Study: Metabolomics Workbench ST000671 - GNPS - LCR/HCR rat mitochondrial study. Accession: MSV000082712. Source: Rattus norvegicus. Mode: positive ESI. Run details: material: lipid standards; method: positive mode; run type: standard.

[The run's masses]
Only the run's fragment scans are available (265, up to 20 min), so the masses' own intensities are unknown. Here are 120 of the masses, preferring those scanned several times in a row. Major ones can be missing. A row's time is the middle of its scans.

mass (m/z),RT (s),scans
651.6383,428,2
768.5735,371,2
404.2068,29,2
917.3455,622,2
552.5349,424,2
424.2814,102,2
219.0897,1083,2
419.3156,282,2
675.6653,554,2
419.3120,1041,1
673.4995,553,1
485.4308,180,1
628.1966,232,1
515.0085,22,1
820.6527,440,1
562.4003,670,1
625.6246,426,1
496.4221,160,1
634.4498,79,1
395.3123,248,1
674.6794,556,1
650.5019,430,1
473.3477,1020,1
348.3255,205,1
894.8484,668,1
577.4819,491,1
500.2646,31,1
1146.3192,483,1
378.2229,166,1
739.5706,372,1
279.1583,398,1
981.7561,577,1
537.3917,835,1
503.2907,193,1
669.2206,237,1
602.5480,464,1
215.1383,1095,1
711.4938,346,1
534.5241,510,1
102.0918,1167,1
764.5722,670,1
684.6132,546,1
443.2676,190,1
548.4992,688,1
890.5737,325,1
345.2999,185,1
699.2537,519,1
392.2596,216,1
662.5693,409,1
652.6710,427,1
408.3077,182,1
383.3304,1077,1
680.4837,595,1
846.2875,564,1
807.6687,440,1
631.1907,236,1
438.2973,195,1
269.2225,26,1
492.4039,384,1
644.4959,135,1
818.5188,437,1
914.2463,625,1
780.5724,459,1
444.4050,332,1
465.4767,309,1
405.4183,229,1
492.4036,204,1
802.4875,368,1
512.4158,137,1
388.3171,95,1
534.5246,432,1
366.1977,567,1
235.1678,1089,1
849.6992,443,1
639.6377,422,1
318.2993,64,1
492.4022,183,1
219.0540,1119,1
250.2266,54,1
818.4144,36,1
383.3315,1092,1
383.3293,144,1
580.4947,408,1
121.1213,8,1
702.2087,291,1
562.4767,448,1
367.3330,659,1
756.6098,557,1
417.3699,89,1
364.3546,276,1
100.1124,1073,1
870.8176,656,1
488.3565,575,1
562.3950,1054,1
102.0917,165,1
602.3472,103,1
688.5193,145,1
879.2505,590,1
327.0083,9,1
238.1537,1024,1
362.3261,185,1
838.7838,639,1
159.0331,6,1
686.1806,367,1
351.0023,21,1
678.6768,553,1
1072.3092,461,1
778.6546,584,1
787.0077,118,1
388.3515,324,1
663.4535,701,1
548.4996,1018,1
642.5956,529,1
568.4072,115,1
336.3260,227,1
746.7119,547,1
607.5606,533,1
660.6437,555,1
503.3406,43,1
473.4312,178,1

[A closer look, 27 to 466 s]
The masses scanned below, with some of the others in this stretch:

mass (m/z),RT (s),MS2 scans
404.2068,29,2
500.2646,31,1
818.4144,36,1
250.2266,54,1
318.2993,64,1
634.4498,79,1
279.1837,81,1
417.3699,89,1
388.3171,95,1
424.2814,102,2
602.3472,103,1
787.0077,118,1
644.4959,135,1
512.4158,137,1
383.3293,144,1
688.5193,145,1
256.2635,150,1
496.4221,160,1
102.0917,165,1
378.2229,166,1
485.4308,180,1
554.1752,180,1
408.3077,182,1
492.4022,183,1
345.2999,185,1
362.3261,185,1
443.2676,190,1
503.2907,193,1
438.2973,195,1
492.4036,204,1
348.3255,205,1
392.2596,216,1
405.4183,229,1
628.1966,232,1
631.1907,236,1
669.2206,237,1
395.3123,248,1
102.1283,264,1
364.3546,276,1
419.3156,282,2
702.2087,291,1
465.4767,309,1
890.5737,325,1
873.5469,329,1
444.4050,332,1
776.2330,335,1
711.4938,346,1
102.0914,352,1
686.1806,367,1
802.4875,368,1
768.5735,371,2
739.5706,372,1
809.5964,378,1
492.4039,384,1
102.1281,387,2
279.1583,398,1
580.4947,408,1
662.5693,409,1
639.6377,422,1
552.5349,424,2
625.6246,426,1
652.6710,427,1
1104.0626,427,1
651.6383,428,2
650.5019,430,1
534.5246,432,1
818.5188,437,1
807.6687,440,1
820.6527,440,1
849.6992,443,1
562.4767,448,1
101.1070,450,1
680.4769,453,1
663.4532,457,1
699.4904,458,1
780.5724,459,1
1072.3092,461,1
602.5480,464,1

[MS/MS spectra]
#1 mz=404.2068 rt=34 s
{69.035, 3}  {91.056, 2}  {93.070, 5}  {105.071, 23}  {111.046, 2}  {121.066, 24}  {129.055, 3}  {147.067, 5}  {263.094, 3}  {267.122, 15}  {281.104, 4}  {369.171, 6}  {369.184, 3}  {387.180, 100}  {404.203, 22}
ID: Ion C22H30NO6+, likely [M+NH4]+ of C22H26O6; structure open. (p = 0.99).
Structure candidates for C22H26O6 [M+NH4]+, most likely first: Cc1ccc(C2OC3COC(c4ccc(C)cc4)OC3C(C(O)CO)O2)cc1 47% | Cc1cccc(C2OC3COC(c4cccc(C)c4)OC3C(C(O)CO)O2)c1 6% | Cc1ccccc1C1OC2COC(c3ccccc3C)OC2C(C(O)CO)O1 5% | Cc1ccc(C2OCC(C3OC(c4ccc(C)cc4)OC3C(O)CO)O2)cc1 4% | something else 38%
Peak assignments: 404.203 C22H30NO6+ (precursor) | 387.180 C22H27O6+ (loss of NH3) | 369.171 C22H25O5+ (loss of H2O + NH3) | 281.104 C14H17O6+ (loss of C8H13N) | 267.122 C14H19O5+ (loss of C8H11NO) | 121.066 C8H9O+ | 93.070 C7H9+

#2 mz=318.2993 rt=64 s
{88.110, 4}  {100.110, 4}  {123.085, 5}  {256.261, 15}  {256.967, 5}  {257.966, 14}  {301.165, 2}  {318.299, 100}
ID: Best ion formula, uncertain: C18H40NO3+.

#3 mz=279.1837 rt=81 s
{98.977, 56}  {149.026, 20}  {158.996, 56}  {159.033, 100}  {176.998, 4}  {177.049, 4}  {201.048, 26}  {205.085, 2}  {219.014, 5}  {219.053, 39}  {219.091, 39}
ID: Probably not a sample metabolite as such: calcium adduct ion, CaC12H31O4+. (p = 0.51)

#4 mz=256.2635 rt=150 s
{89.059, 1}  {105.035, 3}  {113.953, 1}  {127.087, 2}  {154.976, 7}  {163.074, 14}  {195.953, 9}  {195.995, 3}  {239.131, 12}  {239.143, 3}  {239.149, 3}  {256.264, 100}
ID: Best ion formula, uncertain: C16H34NO+. The call may need more than this one scan.

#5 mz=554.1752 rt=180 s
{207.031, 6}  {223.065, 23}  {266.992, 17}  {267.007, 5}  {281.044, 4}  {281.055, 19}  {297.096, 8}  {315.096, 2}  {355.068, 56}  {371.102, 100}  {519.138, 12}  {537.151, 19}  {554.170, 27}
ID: Reads as siloxane background ion. (p = 0.95)

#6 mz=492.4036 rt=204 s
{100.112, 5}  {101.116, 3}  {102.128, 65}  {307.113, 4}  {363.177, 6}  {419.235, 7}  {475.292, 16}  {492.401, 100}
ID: Candidate ion formulas, none certain: C30H54NO4+ 0.39. Fragments with one fitting formula: 102.128 C6H16N+, 100.112 C6H14N+.

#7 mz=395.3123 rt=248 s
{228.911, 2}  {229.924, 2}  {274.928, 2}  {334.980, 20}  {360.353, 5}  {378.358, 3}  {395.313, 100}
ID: Best ion formula, uncertain: C22H44NaO4+. This ion alone may not settle the call.

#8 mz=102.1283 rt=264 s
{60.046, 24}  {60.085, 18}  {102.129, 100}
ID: Best ion formula, uncertain: C6H16N+. A better scan would help confirm this.

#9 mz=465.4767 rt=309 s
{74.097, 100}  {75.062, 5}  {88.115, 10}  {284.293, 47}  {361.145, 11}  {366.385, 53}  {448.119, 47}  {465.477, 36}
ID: Ion C30H61N2O+, likely [M]+ of C30H61N2O; structure open. A better scan would help confirm this. (p = 0.74).
Peak assignments: 465.477 C30H61N2O+ (precursor) | 74.097 C4H12N+

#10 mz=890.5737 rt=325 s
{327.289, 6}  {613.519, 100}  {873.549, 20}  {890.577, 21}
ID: Ion C46H85NO13P+, likely [M+NH4]+ of C46H81O13P; structure open. (p = 0.99).
Peak assignments: 890.577 C46H85NO13P+ (precursor) | 873.549 C46H82O13P+ (loss of NH3) | 613.519 C40H69O4+ | 327.289 C20H39O3+

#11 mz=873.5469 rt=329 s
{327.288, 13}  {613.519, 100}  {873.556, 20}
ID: Comes out with scan 10, and together they fit one molecule, C46H81O13P, as [M+NH4]+ there and [M+H]+ here. Lipid PI 37:4 (C46H81O13P, [M+H]+); chains and positions are not fixed. (p = 1.00).
Peak assignments: 873.556 C46H82O13P+ (precursor) | 613.519 C40H69O4+ | 327.288 C20H39O3+

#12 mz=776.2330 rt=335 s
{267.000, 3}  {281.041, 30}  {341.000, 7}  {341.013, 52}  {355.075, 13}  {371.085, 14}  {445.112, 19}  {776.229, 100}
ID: Reads as siloxane background ion. A better scan would help confirm this. (p = 0.93)

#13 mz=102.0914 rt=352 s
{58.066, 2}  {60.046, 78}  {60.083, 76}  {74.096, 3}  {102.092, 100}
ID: Best ion formula, uncertain: C5H12NO+.

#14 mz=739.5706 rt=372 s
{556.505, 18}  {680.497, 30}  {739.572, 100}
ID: Ion C40H81N2NaO6P+, likely [M+Na]+ of C40H81N2O6P; structure open. (p = 0.89).
Peak assignments: 739.572 C40H81N2NaO6P+ (precursor) | 680.497 C37H72NNaO6P+ (loss of C3H9N)

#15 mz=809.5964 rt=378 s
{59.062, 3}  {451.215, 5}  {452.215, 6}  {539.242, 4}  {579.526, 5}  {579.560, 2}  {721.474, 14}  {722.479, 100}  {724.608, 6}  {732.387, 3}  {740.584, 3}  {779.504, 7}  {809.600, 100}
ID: Best ion formula, uncertain: C42H86N2O10P+. This ion alone may not settle the call.

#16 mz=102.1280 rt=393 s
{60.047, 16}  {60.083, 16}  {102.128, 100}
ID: Best ion formula, uncertain: C6H16N+. A better scan would help confirm this.

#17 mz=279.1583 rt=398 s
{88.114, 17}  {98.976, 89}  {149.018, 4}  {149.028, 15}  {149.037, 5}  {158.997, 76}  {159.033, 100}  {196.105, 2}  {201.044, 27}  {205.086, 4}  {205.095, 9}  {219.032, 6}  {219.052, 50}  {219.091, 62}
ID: Probably not a sample metabolite as such: calcium adduct ion, CaC10H27N2O4+. (p = 0.73)

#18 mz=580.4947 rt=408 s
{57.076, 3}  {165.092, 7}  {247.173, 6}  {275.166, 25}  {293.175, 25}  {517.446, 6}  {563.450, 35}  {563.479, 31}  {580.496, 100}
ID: The ion is C35H66NO5+. A better scan would help confirm this.

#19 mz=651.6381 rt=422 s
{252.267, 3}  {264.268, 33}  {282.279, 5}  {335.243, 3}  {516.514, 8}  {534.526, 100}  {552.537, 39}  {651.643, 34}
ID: Lipid Cer 41:2;O2 (C41H79NO3, [M+NH4]+); chains and positions are not fixed. (p = 0.91).
Peak assignments: 651.643 C41H83N2O3+ (precursor) | 552.537 C35H70NO3+ (loss of C6H13N) | 534.526 C35H68NO2+ (loss of C6H15NO) | 282.279 C18H36NO+ | 264.268 C18H34N+

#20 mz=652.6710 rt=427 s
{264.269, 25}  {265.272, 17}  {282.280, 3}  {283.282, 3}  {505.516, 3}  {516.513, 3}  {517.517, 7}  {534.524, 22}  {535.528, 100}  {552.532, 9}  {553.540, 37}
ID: Reads as inorganic or metal-containing ion. (p = 0.80)

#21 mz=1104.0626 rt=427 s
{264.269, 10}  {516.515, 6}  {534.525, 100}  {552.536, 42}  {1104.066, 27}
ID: Best ion formula, uncertain: C70H139N2O6+. Much of the strong signal is not assigned to this ion.

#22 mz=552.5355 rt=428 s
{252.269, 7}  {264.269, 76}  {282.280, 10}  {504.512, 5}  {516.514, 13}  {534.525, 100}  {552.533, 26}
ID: Level 3: Cer 18:1;O2/17:0 | C35H69NO3 | [M+H]+.
Peak assignments: 552.533 C35H70NO3+ (precursor) | 534.525 C35H68NO2+ (loss of H2O) | 516.514 C35H66NO+ (loss of 2 H2O) | 504.512 C34H66NO+ (loss of CH4O2) | 282.280 C18H36NO+ | 264.269 C18H34N+ | 252.269 C17H34N+

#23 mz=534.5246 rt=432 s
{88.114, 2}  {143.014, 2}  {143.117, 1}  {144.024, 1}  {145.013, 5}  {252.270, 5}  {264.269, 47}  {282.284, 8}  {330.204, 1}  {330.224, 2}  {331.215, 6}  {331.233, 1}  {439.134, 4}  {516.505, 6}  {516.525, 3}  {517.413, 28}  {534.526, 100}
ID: Best ion formula, uncertain: C35H68NO2+. This ion alone may not settle the call.

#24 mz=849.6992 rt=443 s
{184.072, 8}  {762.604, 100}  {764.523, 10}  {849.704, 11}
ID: Best ion formula, uncertain: C47H98N2O8P+. A better scan would help confirm this. (p = 0.86).
Peak assignments: 849.704 C47H98N2O8P+ (precursor) | 762.604 C42H85NO8P+ (loss of C5H13N)

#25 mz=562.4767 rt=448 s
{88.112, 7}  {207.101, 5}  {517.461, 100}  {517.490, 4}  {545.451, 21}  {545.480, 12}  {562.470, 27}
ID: Candidate ion formulas, none certain: C33H65NNaO4+ 0.12. Mass differences fit NH3 to 545.451. Fragments with one fitting formula: 88.112 C5H14N+.

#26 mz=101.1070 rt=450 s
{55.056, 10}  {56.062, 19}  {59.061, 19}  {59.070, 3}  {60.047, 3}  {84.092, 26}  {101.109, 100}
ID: Mass differences fit C3H6 to 59.061. Fragments with one fitting formula: 59.061 C2H7N2+.

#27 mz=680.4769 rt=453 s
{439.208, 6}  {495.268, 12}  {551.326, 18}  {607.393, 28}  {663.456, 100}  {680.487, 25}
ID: [M+NH4]+ of C42H63O4P, probably Tris(2,4-di-tert-butylphenyl)phosphate, CC(C)(C)c1ccc(OP(=O)(Oc2ccc(C(C)(C)C)cc2C(C)(C)C)Oc2ccc(C(C)(C)C)cc2C(C)(C)C)c(C(C)(C)C)c1. (p = 0.73).
Structure candidates for C42H63O4P [M+NH4]+, most likely first: Tris(2,4-di-tert-butylphenyl)phosphate, CC(C)(C)c1ccc(OP(=O)(Oc2ccc(C(C)(C)C)cc2C(C)(C)C)Oc2ccc(C(C)(C)C)cc2C(C)(C)C)c(C(C)(C)C)c1 73% | tris(3,5-ditert-butylphenyl) phosphate, CC(C)(C)c1cc(OP(=O)(Oc2cc(C(C)(C)C)cc(C(C)(C)C)c2)Oc2cc(C(C)(C)C)cc(C(C)(C)C)c2)cc(C(C)(C)C)c1 4% | something else 23%
Peak assignments: 680.487 C42H67NO4P+ (precursor) | 663.456 C42H64O4P+ (loss of NH3) | 607.393 C38H56O4P+ (loss of C4H11N) | 551.326 C34H48O4P+ (loss of C8H19N) | 495.268 C30H40O4P+ (loss of C12H27N)

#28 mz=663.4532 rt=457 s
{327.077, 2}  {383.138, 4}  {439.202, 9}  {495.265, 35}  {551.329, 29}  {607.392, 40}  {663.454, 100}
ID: Comes out with scan 27, and together they fit one molecule, C42H63O4P, as [M+NH4]+ there and [M+H]+ here. Putatively Tris(2,4-di-tert-butylphenyl)phosphate (C42H63O4P, [M+H]+): CC(C)(C)c1ccc(OP(=O)(Oc2ccc(C(C)(C)C)cc2C(C)(C)C)Oc2ccc(C(C)(C)C)cc2C(C)(C)C)c(C(C)(C)C)c1.
Peak assignments: 663.454 C42H64O4P+ (precursor) | 607.392 C38H56O4P+ (loss of C4H8) | 551.329 C34H48O4P+ (loss of C8H16) | 495.265 C30H40O4P+ (loss of C12H24) | 439.202 C26H32O4P+ | 383.138 C22H24O4P+

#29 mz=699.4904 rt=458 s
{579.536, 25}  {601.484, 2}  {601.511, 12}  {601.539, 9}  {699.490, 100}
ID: Probably PA 34:0, C37H73O8P, as [M+Na]+. (p = 0.80).
Peak assignments: 699.490 C37H73NaO8P+ (precursor) | 579.536 C35H72NaO4+ (loss of C2HO4P)

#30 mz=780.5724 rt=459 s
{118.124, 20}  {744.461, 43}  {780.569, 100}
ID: Best ion formula, uncertain: C45H81NO7P+. What was isolated is the M+2 isotope of that ion.

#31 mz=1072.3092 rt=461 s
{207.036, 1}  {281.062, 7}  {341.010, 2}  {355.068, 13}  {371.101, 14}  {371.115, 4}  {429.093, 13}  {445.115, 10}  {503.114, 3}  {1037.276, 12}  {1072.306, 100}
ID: Reads as siloxane background ion. (p = 0.95)

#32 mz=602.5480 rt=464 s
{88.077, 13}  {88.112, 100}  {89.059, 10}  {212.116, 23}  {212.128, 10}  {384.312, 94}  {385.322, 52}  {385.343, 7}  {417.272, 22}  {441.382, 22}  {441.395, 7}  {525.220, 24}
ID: The ion is C37H73NNaO3+. This ion alone may not settle the call.

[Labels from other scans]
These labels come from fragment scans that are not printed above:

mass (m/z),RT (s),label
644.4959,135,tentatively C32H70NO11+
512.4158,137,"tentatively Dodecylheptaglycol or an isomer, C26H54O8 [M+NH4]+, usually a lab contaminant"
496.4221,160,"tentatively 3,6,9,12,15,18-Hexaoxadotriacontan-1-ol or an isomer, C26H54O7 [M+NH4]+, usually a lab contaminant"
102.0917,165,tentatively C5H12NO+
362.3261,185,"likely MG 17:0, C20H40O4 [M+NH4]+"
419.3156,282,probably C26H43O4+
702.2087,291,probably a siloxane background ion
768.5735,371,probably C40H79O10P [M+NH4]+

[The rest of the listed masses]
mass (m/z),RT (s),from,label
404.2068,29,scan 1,probably C22H26O6 [M+NH4]+
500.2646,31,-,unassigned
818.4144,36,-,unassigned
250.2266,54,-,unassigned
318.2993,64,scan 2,tentatively C18H40NO3+
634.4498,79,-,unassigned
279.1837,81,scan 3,probably a calcium adduct ion
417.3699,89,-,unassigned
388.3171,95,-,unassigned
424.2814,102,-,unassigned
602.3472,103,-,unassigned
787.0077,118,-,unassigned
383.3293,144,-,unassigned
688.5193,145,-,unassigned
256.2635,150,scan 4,tentatively C16H34NO+
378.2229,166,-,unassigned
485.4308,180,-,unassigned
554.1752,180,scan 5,probably a siloxane background ion
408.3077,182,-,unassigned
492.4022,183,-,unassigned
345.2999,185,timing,probably [M+H]+ of the molecule that gives 362.3261 (likely MG 17:0)
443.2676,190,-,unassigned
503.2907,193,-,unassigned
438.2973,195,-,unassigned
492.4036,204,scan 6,unassigned
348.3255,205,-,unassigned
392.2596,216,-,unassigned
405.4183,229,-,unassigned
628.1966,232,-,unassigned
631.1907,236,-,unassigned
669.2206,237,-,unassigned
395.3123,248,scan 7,tentatively C22H44NaO4+
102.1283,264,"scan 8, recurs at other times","tentatively C6H16N+ (perhaps background, or a peak's tail)"
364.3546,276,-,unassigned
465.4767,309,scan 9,probably C30H61N2O [M]+
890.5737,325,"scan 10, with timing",probably [M+NH4]+ of the molecule that gives 873.5469 (PI 37:4)
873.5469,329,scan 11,"PI 37:4, C46H81O13P [M+H]+"
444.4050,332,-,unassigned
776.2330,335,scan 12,probably a siloxane background ion
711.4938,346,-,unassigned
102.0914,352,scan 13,tentatively C5H12NO+
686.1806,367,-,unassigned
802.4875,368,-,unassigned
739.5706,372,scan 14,probably C40H81N2O6P [M+Na]+
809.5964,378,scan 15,tentatively C42H86N2O10P+
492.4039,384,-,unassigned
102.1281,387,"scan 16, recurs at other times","tentatively C6H16N+ (perhaps background, or a peak's tail)"
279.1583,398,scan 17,probably a calcium adduct ion
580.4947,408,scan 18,probably C35H66NO5+
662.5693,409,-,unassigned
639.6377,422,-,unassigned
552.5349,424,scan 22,"Cer 18:1;O2/17:0, C35H69NO3 [M+H]+"
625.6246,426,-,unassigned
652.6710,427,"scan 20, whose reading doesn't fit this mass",unassigned
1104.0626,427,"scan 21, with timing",probably [2M+H]+ of the molecule that gives 552.5349 (Cer 18:1;O2/17:0)
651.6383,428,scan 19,"Cer 41:2;O2, C41H79NO3 [M+NH4]+"
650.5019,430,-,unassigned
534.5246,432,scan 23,tentatively C35H68NO2+
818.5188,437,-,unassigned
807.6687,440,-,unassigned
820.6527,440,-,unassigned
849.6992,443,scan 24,tentatively C47H98N2O8P+
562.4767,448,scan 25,unassigned
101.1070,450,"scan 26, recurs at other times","unassigned (perhaps background, or a peak's tail)"
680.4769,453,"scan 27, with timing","probably [M+NH4]+ of the molecule that gives 663.4532 (putatively Tris(2,4-di-tert-butylphenyl)phosphate), usually a lab contaminant"
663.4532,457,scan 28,"putatively Tris(2,4-di-tert-butylphenyl)phosphate, C42H63O4P [M+H]+, usually a lab contaminant"
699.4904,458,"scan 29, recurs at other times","likely PA 34:0, C37H73O8P [M+Na]+ (perhaps background, or a peak's tail)"
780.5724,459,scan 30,perhaps an isotope peak of C45H81NO7P+
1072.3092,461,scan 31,probably a siloxane background ion
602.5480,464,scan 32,probably C37H73NNaO3+

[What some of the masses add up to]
- At 185 s, 2 masses probably come from one molecule, likely MG 17:0 (C20H40O4): 362.3261 [M+NH4]+ and 345.2999 [M+H]+.
- At 329 s, 2 masses probably come from one molecule, PI 37:4 (C46H81O13P): 873.5469 [M+H]+ and 890.5737 [M+NH4]+.
- At 424 s, 2 masses probably come from one molecule, Cer 18:1;O2/17:0 (C35H69NO3): 552.5349 [M+H]+ and 1104.0626 [2M+H]+.
- At 457 s, 2 masses probably come from one molecule, putatively Tris(2,4-di-tert-butylphenyl)phosphate (C42H63O4P), usually a lab contaminant: 663.4532 [M+H]+ and 680.4769 [M+NH4]+.